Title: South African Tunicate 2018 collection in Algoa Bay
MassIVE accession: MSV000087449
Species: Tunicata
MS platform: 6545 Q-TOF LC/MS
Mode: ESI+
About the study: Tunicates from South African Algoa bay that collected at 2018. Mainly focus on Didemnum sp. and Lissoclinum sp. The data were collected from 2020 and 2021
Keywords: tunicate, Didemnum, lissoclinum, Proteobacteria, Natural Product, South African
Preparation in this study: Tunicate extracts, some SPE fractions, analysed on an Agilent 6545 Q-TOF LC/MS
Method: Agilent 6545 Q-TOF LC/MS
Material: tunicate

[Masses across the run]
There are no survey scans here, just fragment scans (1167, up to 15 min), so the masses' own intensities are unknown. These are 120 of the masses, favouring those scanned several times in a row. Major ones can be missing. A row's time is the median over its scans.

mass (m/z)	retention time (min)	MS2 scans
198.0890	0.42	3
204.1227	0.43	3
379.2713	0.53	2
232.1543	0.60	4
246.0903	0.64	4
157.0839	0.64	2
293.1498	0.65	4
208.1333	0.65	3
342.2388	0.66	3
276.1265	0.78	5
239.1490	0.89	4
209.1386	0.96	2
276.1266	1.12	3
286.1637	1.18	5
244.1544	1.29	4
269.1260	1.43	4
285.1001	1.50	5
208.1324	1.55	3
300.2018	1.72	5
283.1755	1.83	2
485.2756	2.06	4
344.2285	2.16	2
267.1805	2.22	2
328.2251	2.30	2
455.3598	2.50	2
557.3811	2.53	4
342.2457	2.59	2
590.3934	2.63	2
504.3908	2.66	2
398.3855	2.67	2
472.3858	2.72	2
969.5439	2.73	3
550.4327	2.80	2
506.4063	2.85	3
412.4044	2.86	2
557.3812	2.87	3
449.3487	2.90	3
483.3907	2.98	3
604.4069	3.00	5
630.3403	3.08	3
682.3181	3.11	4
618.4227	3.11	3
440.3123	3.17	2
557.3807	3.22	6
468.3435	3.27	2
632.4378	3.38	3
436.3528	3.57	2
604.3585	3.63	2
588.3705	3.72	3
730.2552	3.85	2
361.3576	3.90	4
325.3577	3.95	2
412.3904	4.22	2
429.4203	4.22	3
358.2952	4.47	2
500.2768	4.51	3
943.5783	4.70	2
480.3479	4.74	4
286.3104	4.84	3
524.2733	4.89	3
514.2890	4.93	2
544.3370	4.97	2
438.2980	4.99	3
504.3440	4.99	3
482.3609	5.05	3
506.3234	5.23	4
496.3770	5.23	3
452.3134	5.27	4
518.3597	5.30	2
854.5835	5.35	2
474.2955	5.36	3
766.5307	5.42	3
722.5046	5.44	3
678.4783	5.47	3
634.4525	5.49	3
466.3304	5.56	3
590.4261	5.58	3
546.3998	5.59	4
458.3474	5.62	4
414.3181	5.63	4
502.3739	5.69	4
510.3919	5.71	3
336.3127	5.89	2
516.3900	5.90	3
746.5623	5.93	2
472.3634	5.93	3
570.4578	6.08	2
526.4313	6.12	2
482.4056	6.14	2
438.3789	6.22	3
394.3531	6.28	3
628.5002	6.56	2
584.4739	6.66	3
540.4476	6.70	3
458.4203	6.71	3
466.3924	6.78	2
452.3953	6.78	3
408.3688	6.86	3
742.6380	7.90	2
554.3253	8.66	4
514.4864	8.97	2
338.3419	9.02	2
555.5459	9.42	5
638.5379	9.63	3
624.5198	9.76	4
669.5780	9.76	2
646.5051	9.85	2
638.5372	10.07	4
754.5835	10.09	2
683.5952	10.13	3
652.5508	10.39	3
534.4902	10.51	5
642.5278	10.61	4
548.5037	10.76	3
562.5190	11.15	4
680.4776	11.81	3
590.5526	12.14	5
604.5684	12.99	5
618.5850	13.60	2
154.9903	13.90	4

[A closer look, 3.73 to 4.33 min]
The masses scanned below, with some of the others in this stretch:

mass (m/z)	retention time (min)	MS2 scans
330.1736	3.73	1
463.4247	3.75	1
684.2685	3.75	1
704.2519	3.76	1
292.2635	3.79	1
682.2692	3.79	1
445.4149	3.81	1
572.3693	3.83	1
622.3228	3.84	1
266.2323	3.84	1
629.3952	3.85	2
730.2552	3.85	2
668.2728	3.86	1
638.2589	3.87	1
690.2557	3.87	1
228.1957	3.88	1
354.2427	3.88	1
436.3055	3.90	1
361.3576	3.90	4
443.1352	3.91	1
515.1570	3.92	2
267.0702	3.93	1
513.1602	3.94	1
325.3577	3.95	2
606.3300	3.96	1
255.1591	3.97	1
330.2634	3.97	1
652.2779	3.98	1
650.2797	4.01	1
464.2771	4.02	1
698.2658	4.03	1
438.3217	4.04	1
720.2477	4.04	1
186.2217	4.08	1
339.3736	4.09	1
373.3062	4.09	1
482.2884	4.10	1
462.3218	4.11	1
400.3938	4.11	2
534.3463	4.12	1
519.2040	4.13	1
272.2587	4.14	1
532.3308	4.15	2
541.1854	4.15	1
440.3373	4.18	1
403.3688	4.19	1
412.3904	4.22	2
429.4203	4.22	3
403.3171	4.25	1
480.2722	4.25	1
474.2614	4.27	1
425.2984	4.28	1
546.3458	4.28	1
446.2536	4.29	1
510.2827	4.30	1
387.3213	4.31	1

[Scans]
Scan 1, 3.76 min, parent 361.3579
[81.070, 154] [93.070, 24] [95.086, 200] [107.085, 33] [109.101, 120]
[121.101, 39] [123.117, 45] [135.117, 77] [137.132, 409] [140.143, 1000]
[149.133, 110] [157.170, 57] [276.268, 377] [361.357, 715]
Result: Ion formula C24H45N2+; adduct and structure open.
Peak assignments:
  m/z 361.357 C24H45N2+ precursor
  m/z 276.268 C19H34N+ loss of C5H11N
  m/z 157.170 C9H21N2+
  m/z 149.133 C11H17+
  m/z 140.143 C9H18N+
  m/z 137.132 C10H17+
  m/z 135.117 C10H15+
  m/z 123.117 C9H15+
  m/z 109.101 C8H13+
  m/z 95.086 C7H11+
  m/z 81.070 C6H9+

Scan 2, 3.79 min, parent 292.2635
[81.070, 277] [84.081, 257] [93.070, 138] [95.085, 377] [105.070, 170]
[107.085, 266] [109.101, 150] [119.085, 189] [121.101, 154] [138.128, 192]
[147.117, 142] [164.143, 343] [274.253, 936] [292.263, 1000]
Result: Ion formula C19H34NO+; adduct and structure open.
Peak assignments:
  m/z 292.263 C19H34NO+ precursor
  m/z 274.253 C19H32N+ loss of H2O
  m/z 164.143 C11H18N+
  m/z 147.117 C11H15+
  m/z 138.128 C9H16N+
  m/z 121.101 C9H13+
  m/z 119.085 C9H11+
  m/z 109.101 C8H13+
  m/z 107.085 C8H11+
  m/z 105.070 C8H9+
  m/z 95.085 C7H11+
  m/z 93.070 C7H9+
  m/z 84.081 C5H10N+
  m/z 81.070 C6H9+

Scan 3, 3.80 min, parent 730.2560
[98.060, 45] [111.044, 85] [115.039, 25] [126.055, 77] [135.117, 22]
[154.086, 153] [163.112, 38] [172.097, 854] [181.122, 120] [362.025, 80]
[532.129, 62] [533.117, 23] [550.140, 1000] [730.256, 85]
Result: Formula only (level 4): ion C32H44NO18+; adduct uncertain.
Peak assignments:
  m/z 730.256 C32H44NO18+ precursor
  m/z 550.140 C21H28NO16+
  m/z 532.129 C21H26NO15+
  m/z 181.122 C11H17O2+
  m/z 172.097 C8H14NO3+
  m/z 154.086 C8H12NO2+
  m/z 111.044 C6H7O2+

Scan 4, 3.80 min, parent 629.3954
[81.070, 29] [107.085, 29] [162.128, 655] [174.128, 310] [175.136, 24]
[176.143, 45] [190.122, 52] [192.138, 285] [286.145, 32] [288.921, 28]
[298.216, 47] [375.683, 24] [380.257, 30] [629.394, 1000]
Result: Low-mass fragments fit 174.128 C12H16N+, 162.128 C11H16N+. Ranked ion formulas (unconfirmed): C39H53N2O5+, score 0.09. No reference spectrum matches.

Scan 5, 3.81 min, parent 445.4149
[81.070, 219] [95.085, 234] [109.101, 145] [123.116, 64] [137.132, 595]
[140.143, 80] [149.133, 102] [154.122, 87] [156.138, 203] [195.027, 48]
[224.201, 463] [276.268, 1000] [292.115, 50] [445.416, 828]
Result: C29H53N2O+; most likely C29H52N2O as [M+H]+. No structure assigned.
Peak assignments:
  m/z 445.416 C29H53N2O+ precursor
  m/z 276.268 C19H34N+
  m/z 224.201 C14H26NO+
  m/z 156.138 C9H18NO+
  m/z 154.122 C9H16NO+
  m/z 149.133 C11H17+
  m/z 140.143 C9H18N+
  m/z 137.132 C10H17+
  m/z 123.116 C9H15+
  m/z 109.101 C8H13+
  m/z 95.085 C7H11+
  m/z 81.070 C6H9+

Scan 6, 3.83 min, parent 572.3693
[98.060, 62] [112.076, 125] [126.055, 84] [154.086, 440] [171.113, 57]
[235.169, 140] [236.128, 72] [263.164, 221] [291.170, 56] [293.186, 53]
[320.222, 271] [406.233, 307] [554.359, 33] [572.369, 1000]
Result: C32H50N3O6+; most likely C32H49N3O6 as [M+H]+. No structure assigned.
Peak assignments:
  m/z 572.369 C32H50N3O6+ precursor
  m/z 554.359 C32H48N3O5+ loss of H2O
  m/z 406.233 C21H32N3O5+
  m/z 320.222 C19H30NO3+
  m/z 293.186 C16H25N2O3+
  m/z 291.170 C16H23N2O3+
  m/z 263.164 C16H23O3+
  m/z 236.128 C13H18NO3+
  m/z 235.169 C15H23O2+
  m/z 171.113 C8H15N2O2+
  m/z 154.086 C8H12NO2+
  m/z 126.055 C6H8NO2+
  m/z 112.076 C6H10NO+
  m/z 98.060 C5H8NO+

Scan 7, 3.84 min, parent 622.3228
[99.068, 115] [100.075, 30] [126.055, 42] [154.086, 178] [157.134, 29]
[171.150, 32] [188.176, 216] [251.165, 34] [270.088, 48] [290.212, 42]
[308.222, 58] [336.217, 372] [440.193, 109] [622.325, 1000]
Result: Low-mass fragments fit 171.150 C9H19N2O+, 157.134 C8H17N2O+, 154.086 C8H12NO2+. No confident formula. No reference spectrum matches.

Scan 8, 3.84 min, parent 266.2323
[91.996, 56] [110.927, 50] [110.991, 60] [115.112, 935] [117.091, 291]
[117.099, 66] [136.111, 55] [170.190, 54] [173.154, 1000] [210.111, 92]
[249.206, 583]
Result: Tentatively Tri(propylene glycol) butyl ether, CCCCOCC(C)OCC(C)OCC(C)O (C13H28O4, [M+NH4]+).
Chance of each structure for C13H28O4 [M+NH4]+:
  Tri(propylene glycol) butyl ether, CCCCOCC(C)OCC(C)OCC(C)O, p=0.70
  3-[3-(3-butoxypropoxy)propoxy]propan-1-ol, CCCCOCCCOCCCOCCCO, p=0.08
  none of these, p=0.22
Peak assignments:
  m/z 249.206 C13H29O4+ loss of NH3
  m/z 173.154 C10H21O2+
  m/z 170.190 C11H24N+
  m/z 117.091 C6H13O2+
  m/z 115.112 C7H15O+

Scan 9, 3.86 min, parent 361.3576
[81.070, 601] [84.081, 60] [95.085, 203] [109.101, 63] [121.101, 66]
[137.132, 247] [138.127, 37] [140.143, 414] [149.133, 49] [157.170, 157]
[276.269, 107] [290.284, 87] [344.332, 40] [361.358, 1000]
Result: C24H45N2+; most likely C24H44N2 as [M+H]+. No structure assigned.
Chance of each structure for C24H44N2 [M+H]+:
  CC(C)=CCCC(C)=CCCC(C)=CCN(CC=C(C)C)CCCCN (in silico), p=0.21
  none of these, p=0.79
Peak assignments:
  m/z 361.358 C24H45N2+ precursor
  m/z 344.332 C24H42N+ loss of NH3
  m/z 290.284 C20H36N+ loss of C4H9N
  m/z 276.269 C19H34N+ loss of C5H11N
  m/z 157.170 C9H21N2+
  m/z 149.133 C11H17+
  m/z 140.143 C9H18N+
  m/z 138.127 C9H16N+
  m/z 137.132 C10H17+
  m/z 121.101 C9H13+
  m/z 109.101 C8H13+
  m/z 95.085 C7H11+
  m/z 84.081 C5H10N+
  m/z 81.070 C6H9+

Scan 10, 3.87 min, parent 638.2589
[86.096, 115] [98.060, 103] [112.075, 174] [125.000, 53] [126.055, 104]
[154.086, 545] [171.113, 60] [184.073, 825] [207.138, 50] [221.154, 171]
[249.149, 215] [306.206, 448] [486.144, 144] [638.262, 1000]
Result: Low-mass fragments fit 171.113 C8H15N2O2+, 126.055 C6H8NO2+, 86.096 C5H12N+. No confident formula. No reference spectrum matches.

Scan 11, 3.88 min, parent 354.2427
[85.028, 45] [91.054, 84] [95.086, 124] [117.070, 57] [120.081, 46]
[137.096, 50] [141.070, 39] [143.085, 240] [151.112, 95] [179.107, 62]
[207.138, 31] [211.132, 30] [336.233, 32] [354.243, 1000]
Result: Ion formula C23H32NO2+; adduct and structure open.
Peak assignments:
  m/z 354.243 C23H32NO2+ precursor
  m/z 336.233 C23H30NO+ loss of H2O
  m/z 207.138 C13H19O2+
  m/z 179.107 C11H15O2+
  m/z 151.112 C10H15O+
  m/z 143.085 C11H11+
  m/z 141.070 C11H9+
  m/z 137.096 C9H13O+
  m/z 120.081 C8H10N+
  m/z 117.070 C9H9+
  m/z 95.086 C7H11+
  m/z 91.054 C7H7+
  m/z 85.028 C4H5O2+

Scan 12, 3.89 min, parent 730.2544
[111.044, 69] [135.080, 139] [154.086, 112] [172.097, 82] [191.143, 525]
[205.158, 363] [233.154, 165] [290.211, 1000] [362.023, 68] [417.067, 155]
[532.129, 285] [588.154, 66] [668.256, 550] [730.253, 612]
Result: Ranked ion formulas (unconfirmed): C32H44NO18+, score 0.87. If C32H44NO18+: assigned product ions: 668.256 C31H42NO15+, 588.154 C24H30NO16+, 532.129 C21H26NO15+, 417.067 C16H17O13+, 290.211 C18H28NO2+, 233.154 C15H21O2+, 205.158 C14H21O+, 191.143 C13H19O+, 172.097 C8H14NO3+, 154.086 C8H12NO2+, 135.080 C9H11O+, 111.044 C6H7O2+. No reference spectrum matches.

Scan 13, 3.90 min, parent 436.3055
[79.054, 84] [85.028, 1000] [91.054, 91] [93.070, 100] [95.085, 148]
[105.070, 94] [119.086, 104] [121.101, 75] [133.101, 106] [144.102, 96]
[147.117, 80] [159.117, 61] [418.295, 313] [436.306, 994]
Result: Lipid: CAR 18:4;O (C25H41NO5, [M+H]+). Only the carbons, unsaturation and extra oxygens of the chain are known.
Peak assignments:
  m/z 436.306 C25H42NO5+ precursor
  m/z 418.295 C25H40NO4+ loss of H2O
  m/z 159.117 C12H15+
  m/z 147.117 C11H15+
  m/z 144.102 C7H14NO2+
  m/z 133.101 C10H13+
  m/z 121.101 C9H13+
  m/z 119.086 C9H11+
  m/z 105.070 C8H9+
  m/z 95.085 C7H11+
  m/z 93.070 C7H9+
  m/z 91.054 C7H7+
  m/z 85.028 C4H5O2+
  m/z 79.054 C6H7+

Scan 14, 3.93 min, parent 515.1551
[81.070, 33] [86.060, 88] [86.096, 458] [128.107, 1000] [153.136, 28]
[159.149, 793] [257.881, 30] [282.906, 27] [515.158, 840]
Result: Low-mass fragments fit 86.096 C5H12N+, 86.060 C4H8NO+. No confident formula. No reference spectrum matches.

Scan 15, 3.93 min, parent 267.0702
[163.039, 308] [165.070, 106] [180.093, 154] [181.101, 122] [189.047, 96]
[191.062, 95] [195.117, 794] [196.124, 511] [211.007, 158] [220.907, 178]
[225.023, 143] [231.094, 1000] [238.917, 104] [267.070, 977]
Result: Best ion formula, uncertain: C15H17Cl2+.

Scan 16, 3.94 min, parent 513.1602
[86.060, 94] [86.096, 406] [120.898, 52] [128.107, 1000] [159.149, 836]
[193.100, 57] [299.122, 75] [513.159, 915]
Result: Low-mass fragments fit 86.096 C5H12N+, 86.060 C4H8NO+. No confident formula. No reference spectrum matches.

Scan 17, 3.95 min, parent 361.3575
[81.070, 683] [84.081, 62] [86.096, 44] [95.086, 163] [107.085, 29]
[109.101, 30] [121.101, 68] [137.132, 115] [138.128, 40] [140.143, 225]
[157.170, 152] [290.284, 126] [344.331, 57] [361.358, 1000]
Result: C24H45N2+; most likely C24H44N2 as [M+H]+. No structure assigned.
Chance of each structure for C24H44N2 [M+H]+:
  CC(C)=CCCC(C)=CCCC(C)=CCN(CC=C(C)C)CCCCN (in silico), p=0.21
  none of these, p=0.79
Peak assignments:
  m/z 361.358 C24H45N2+ precursor
  m/z 344.331 C24H42N+ loss of NH3
  m/z 290.284 C20H36N+ loss of C4H9N
  m/z 157.170 C9H21N2+
  m/z 140.143 C9H18N+
  m/z 138.128 C9H16N+
  m/z 137.132 C10H17+
  m/z 121.101 C9H13+
  m/z 109.101 C8H13+
  m/z 107.085 C8H11+
  m/z 95.086 C7H11+
  m/z 86.096 C5H12N+
  m/z 84.081 C5H10N+
  m/z 81.070 C6H9+

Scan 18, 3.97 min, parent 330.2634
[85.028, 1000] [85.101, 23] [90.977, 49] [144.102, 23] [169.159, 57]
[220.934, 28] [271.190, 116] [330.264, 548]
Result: [M+H]+ of CAR 11:0, C18H35NO4 (rule-based lipid annotation).
Peak assignments:
  m/z 330.264 C18H36NO4+ precursor
  m/z 271.190 C15H27O4+ loss of C3H9N
  m/z 169.159 C11H21O+
  m/z 85.028 C4H5O2+

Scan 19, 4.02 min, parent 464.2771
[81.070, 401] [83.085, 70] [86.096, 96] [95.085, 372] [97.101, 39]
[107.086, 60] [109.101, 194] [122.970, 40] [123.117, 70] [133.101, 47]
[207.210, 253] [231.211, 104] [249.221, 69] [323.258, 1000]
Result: Level 3: LPE 17:2 | C22H42NO7P | [M+H]+.
Peak assignments:
  m/z 323.258 C20H35O3+
  m/z 249.221 C17H29O+
  m/z 231.211 C17H27+
  m/z 207.210 C15H27+
  m/z 133.101 C10H13+
  m/z 123.117 C9H15+
  m/z 109.101 C8H13+
  m/z 107.086 C8H11+
  m/z 95.085 C7H11+
  m/z 83.085 C6H11+
  m/z 81.070 C6H9+

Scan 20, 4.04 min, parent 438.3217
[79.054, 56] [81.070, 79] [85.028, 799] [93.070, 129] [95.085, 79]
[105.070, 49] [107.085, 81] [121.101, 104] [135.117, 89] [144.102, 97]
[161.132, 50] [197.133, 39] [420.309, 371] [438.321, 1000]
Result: CAR 18:3;O, C25H43NO5, [M+H]+; acylcarnitine by its class-specific fragments.
Peak assignments:
  m/z 438.321 C25H44NO5+ precursor
  m/z 420.309 C25H42NO4+ loss of H2O
  m/z 197.133 C15H17+
  m/z 161.132 C12H17+
  m/z 144.102 C7H14NO2+
  m/z 135.117 C10H15+
  m/z 121.101 C9H13+
  m/z 107.085 C8H11+
  m/z 105.070 C8H9+
  m/z 95.085 C7H11+
  m/z 93.070 C7H9+
  m/z 85.028 C4H5O2+
  m/z 81.070 C6H9+
  m/z 79.054 C6H7+

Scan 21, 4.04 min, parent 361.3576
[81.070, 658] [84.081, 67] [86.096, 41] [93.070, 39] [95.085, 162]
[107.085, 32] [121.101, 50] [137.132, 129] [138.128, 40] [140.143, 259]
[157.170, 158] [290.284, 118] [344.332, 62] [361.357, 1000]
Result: C24H45N2+; most likely C24H44N2 as [M+H]+. No structure assigned.
Chance of each structure for C24H44N2 [M+H]+:
  CC(C)=CCCC(C)=CCCC(C)=CCN(CC=C(C)C)CCCCN (in silico), p=0.21
  none of these, p=0.79
Peak assignments:
  m/z 361.357 C24H45N2+ precursor
  m/z 344.332 C24H42N+ loss of NH3
  m/z 290.284 C20H36N+ loss of C4H9N
  m/z 157.170 C9H21N2+
  m/z 140.143 C9H18N+
  m/z 138.128 C9H16N+
  m/z 137.132 C10H17+
  m/z 121.101 C9H13+
  m/z 107.085 C8H11+
  m/z 95.085 C7H11+
  m/z 93.070 C7H9+
  m/z 86.096 C5H12N+
  m/z 84.081 C5H10N+
  m/z 81.070 C6H9+

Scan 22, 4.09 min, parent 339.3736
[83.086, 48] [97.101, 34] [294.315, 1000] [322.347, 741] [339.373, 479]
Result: C22H47N2+; most likely C22H46N2 as [M+H]+. No structure assigned.
Chance of each structure for C22H46N2 [M+H]+:
  CCCCCCCCC=CCCCCCCCCCNCCCN (in silico), p=0.13
  none of these, p=0.87
Peak assignments:
  m/z 339.373 C22H47N2+ precursor
  m/z 322.347 C22H44N+ loss of NH3
  m/z 294.315 C20H40N+ loss of C2H7N
  m/z 83.086 C6H11+

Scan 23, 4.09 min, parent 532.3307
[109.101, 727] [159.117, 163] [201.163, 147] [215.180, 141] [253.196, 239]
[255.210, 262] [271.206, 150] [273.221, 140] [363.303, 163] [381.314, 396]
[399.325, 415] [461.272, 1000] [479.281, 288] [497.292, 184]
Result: C27H50NO7S+; most likely C27H46O7S as [M+NH4]+. No structure assigned.
Peak assignments:
  m/z 497.292 C27H45O6S+ loss of H2O + NH3
  m/z 479.281 C27H43O5S+ loss of 2 H2O + NH3
  m/z 461.272 C27H41O4S+
  m/z 273.221 C19H29O+
  m/z 271.206 C19H27O+
  m/z 255.210 C19H27+
  m/z 253.196 C19H25+
  m/z 215.180 C16H23+
  m/z 201.163 C15H21+
  m/z 159.117 C12H15+
  m/z 109.101 C8H13+

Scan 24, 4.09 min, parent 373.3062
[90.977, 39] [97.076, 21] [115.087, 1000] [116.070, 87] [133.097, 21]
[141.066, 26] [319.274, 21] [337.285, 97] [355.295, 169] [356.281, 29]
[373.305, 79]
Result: C20H41N2O4+; most likely C20H40N2O4 as [M+H]+. No structure assigned.
Peak assignments:
  m/z 373.305 C20H41N2O4+ precursor
  m/z 355.295 C20H39N2O3+ loss of H2O
  m/z 337.285 C20H37N2O2+ loss of 2 H2O
  m/z 116.070 C5H10NO2+
  m/z 115.087 C5H11N2O+

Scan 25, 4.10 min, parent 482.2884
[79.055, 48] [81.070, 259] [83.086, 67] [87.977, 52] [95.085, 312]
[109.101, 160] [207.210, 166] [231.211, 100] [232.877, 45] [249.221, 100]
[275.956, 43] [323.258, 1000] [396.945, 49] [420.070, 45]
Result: Ion formula C22H45NO8P+; adduct and structure open.
Peak assignments:
  m/z 323.258 C20H35O3+
  m/z 249.221 C17H29O+
  m/z 231.211 C17H27+
  m/z 207.210 C15H27+
  m/z 109.101 C8H13+
  m/z 95.085 C7H11+
  m/z 83.086 C6H11+
  m/z 81.070 C6H9+
  m/z 79.055 C6H7+

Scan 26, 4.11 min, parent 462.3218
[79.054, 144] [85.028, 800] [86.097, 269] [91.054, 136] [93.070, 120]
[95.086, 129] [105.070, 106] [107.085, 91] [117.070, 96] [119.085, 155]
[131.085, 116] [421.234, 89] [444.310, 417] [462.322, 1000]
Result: Ion formula C27H44NO5+; adduct and structure open.
Peak assignments:
  m/z 462.322 C27H44NO5+ precursor
  m/z 444.310 C27H42NO4+ loss of H2O
  m/z 131.085 C10H11+
  m/z 119.085 C9H11+
  m/z 117.070 C9H9+
  m/z 107.085 C8H11+
  m/z 105.070 C8H9+
  m/z 95.086 C7H11+
  m/z 93.070 C7H9+
  m/z 91.054 C7H7+
  m/z 86.097 C5H12N+
  m/z 85.028 C4H5O2+
  m/z 79.054 C6H7+

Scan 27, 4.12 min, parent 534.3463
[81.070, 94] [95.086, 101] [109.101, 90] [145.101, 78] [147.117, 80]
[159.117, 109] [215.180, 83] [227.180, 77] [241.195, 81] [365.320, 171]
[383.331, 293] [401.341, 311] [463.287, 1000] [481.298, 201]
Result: C27H52NO7S+; most likely C27H48O7S as [M+NH4]+. No structure assigned. Class: Steroids and steroid derivatives.
Chance of each structure for C27H48O7S [M+NH4]+:
  CC(CCCC(C)C1CCC2C3C(O)CC4CC(O)CCC4(C)C3CC(O)C12C)COS(=O)(=O)O (in silico), p=0.13
  none of these, p=0.87
Peak assignments:
  m/z 481.298 C27H45O5S+ loss of 2 H2O + NH3
  m/z 463.287 C27H43O4S+
  m/z 241.195 C18H25+
  m/z 227.180 C17H23+
  m/z 215.180 C16H23+
  m/z 159.117 C12H15+
  m/z 147.117 C11H15+
  m/z 145.101 C11H13+
  m/z 109.101 C8H13+
  m/z 95.086 C7H11+
  m/z 81.070 C6H9+

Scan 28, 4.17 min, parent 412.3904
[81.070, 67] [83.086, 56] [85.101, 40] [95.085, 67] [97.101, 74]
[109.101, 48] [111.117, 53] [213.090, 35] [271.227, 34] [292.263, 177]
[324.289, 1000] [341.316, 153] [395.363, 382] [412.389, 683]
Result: C24H50N3O2+; most likely C24H49N3O2 as [M+H]+. No structure assigned.
Peak assignments:
  m/z 412.389 C24H50N3O2+ precursor
  m/z 395.363 C24H47N2O2+ loss of NH3
  m/z 341.316 C20H41N2O2+ loss of C4H9N
  m/z 324.289 C20H38NO2+ loss of C4H12N2
  m/z 111.117 C8H15+
  m/z 109.101 C8H13+
  m/z 97.101 C7H13+
  m/z 95.085 C7H11+
  m/z 83.086 C6H11+
  m/z 81.070 C6H9+

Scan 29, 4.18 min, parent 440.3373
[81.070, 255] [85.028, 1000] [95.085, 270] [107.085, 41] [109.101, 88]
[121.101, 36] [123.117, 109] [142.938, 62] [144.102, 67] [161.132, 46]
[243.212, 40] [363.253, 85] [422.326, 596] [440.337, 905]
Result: acylcarnitine; CAR 18:2;O; C25H45NO5; [M+H]+.
Peak assignments:
  m/z 440.337 C25H46NO5+ precursor
  m/z 422.326 C25H44NO4+ loss of H2O
  m/z 363.253 C22H35O4+
  m/z 161.132 C12H17+
  m/z 144.102 C7H14NO2+
  m/z 123.117 C9H15+
  m/z 109.101 C8H13+
  m/z 107.085 C8H11+
  m/z 95.085 C7H11+
  m/z 85.028 C4H5O2+
  m/z 81.070 C6H9+

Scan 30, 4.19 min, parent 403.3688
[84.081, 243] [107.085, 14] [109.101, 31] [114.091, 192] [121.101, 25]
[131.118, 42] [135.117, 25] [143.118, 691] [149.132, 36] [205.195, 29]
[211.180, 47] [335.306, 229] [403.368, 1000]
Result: C26H47N2O+; most likely C26H46N2O as [M+H]+. No structure assigned. Class: Carboxylic acids and derivatives.
Peak assignments:
  m/z 403.368 C26H47N2O+ precursor
  m/z 335.306 C21H39N2O+ loss of C5H8
  m/z 211.180 C12H23N2O+
  m/z 205.195 C15H25+
  m/z 149.132 C11H17+
  m/z 143.118 C7H15N2O+
  m/z 131.118 C6H15N2O+
  m/z 114.091 C6H12NO+
  m/z 109.101 C8H13+
  m/z 84.081 C5H10N+

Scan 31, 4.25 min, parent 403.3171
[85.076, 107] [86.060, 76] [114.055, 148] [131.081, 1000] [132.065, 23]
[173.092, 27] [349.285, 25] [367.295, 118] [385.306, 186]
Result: C21H43N2O5+; most likely C21H42N2O5 as [M+H]+. No structure assigned.
Peak assignments:
  m/z 385.306 C21H41N2O4+ loss of H2O
  m/z 367.295 C21H39N2O3+ loss of 2 H2O
  m/z 131.081 C5H11N2O2+
  m/z 114.055 C5H8NO2+
  m/z 86.060 C4H8NO+
  m/z 85.076 C4H9N2+

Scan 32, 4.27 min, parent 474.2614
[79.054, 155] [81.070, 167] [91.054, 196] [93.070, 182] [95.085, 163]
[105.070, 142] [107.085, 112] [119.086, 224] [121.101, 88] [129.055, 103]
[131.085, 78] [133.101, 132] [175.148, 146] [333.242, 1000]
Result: [M+H]+ of LPE 18:4, C23H40NO7P (rule-based lipid annotation).
Peak assignments:
  m/z 333.242 C21H33O3+
  m/z 175.148 C13H19+
  m/z 133.101 C10H13+
  m/z 131.085 C10H11+
  m/z 129.055 C6H9O3+
  m/z 121.101 C9H13+
  m/z 119.086 C9H11+
  m/z 107.085 C8H11+
  m/z 105.070 C8H9+
  m/z 95.085 C7H11+
  m/z 93.070 C7H9+
  m/z 91.054 C7H7+
  m/z 81.070 C6H9+
  m/z 79.054 C6H7+

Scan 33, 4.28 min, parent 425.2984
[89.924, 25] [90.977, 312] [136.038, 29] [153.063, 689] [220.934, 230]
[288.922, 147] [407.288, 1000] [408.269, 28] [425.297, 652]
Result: Comes out with scan 31, and together they fit one molecule, C21H42N2O5, as [M+H]+ there and [M+Na]+ here. That would make the ion C21H42N2NaO5+.
Peak assignments:
  m/z 425.297 C21H42N2NaO5+ precursor
  m/z 407.288 C21H40N2NaO4+ loss of H2O
  m/z 153.063 C5H10N2NaO2+

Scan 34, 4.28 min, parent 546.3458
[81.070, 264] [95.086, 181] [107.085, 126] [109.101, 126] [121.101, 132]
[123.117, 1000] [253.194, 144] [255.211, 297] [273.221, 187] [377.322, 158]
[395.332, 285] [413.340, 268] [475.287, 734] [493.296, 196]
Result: C28H52NO7S+; most likely C28H48O7S as [M+NH4]+. No structure assigned.
Peak assignments:
  m/z 493.296 C28H45O5S+ loss of 2 H2O + NH3
  m/z 475.287 C28H43O4S+
  m/z 395.332 C25H47OS+
  m/z 377.322 C25H45S+
  m/z 273.221 C19H29O+
  m/z 255.211 C19H27+
  m/z 253.194 C19H25+
  m/z 123.117 C9H15+
  m/z 121.101 C9H13+
  m/z 109.101 C8H13+
  m/z 107.085 C8H11+
  m/z 95.086 C7H11+
  m/z 81.070 C6H9+

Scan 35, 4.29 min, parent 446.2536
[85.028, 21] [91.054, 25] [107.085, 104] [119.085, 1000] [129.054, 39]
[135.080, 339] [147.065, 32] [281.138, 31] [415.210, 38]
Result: C25H36NO6+; most likely C25H32O6 as [M+NH4]+. No structure assigned.
Chance of each structure for C25H32O6 [M+NH4]+:
  Cc1ccc(C2OC(C(O)CO)C3OC(c4ccc(C)c(C)c4)OC(C)C3O2)cc1C, p=0.13
  Cc1ccc(C2OC3COC(c4ccc(C(C)C)cc4)OC3C(C(O)CO)O2)cc1C, p=0.09
  Cc1ccc(C2OCC3OC(c4ccc(C(C)C)cc4)OC(C(O)CO)C3O2)cc1C, p=0.05
  none of these, p=0.73
Peak assignments:
  m/z 135.080 C9H11O+
  m/z 119.085 C9H11+
  m/z 107.085 C8H11+

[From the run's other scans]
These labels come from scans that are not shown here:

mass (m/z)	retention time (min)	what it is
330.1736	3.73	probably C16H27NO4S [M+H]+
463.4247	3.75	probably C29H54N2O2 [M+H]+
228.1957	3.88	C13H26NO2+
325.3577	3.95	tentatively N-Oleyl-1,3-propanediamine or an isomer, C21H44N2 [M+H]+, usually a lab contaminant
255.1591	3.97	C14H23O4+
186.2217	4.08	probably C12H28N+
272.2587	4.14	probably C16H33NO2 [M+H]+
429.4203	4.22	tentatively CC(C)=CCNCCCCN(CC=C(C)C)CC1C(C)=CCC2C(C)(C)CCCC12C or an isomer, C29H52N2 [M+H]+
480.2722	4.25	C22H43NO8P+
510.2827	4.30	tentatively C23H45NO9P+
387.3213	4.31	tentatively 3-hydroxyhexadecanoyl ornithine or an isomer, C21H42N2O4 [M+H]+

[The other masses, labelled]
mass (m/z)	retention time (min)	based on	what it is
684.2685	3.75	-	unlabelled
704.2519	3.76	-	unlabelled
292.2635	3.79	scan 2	C19H34NO+
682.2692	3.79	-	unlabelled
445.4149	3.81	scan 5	probably C29H52N2O [M+H]+
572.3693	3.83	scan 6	probably C32H49N3O6 [M+H]+
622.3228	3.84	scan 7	unlabelled
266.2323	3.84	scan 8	tentatively Tri(propylene glycol) butyl ether, C13H28O4 [M+NH4]+, usually a lab contaminant
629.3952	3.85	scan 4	unlabelled
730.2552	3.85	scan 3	C32H44NO18+
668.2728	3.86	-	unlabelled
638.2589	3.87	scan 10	unlabelled
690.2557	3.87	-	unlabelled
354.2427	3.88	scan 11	C23H32NO2+
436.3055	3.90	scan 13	CAR 18:4;O, C25H41NO5 [M+H]+
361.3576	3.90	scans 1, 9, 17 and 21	probably C24H44N2 [M+H]+
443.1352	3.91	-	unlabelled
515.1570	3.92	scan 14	unlabelled
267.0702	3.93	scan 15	tentatively C15H17Cl2+
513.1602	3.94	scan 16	unlabelled
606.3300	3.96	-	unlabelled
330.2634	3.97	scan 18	CAR 11:0, C18H35NO4 [M+H]+
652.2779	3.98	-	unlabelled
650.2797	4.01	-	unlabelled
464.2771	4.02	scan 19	LPE 17:2, C22H42NO7P [M+H]+
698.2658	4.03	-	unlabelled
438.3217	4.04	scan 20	CAR 18:3;O, C25H43NO5 [M+H]+
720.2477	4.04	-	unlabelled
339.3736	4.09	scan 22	probably C22H46N2 [M+H]+
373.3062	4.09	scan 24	probably C20H40N2O4 [M+H]+
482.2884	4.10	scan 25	C22H45NO8P+
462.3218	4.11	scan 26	C27H44NO5+
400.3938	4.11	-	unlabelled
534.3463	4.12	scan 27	probably C27H48O7S [M+NH4]+
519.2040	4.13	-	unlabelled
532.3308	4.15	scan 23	probably C27H46O7S [M+NH4]+
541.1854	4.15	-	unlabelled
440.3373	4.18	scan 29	CAR 18:2;O, C25H45NO5 [M+H]+
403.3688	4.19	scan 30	probably C26H46N2O [M+H]+
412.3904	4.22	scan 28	probably C24H49N3O2 [M+H]+
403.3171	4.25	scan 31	probably C21H42N2O5 [M+H]+
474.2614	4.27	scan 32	LPE 18:4, C23H40NO7P [M+H]+
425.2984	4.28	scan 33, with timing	probably [M+Na]+ of the molecule that gives 403.3171 (C21H42N2O5)
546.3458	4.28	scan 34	probably C28H48O7S [M+NH4]+
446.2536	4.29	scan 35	probably C25H32O6 [M+NH4]+

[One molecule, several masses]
- At 4.25 min, 2 masses probably come from one molecule, C21H42N2O5: 403.3171 [M+H]+ and 425.2984 [M+Na]+.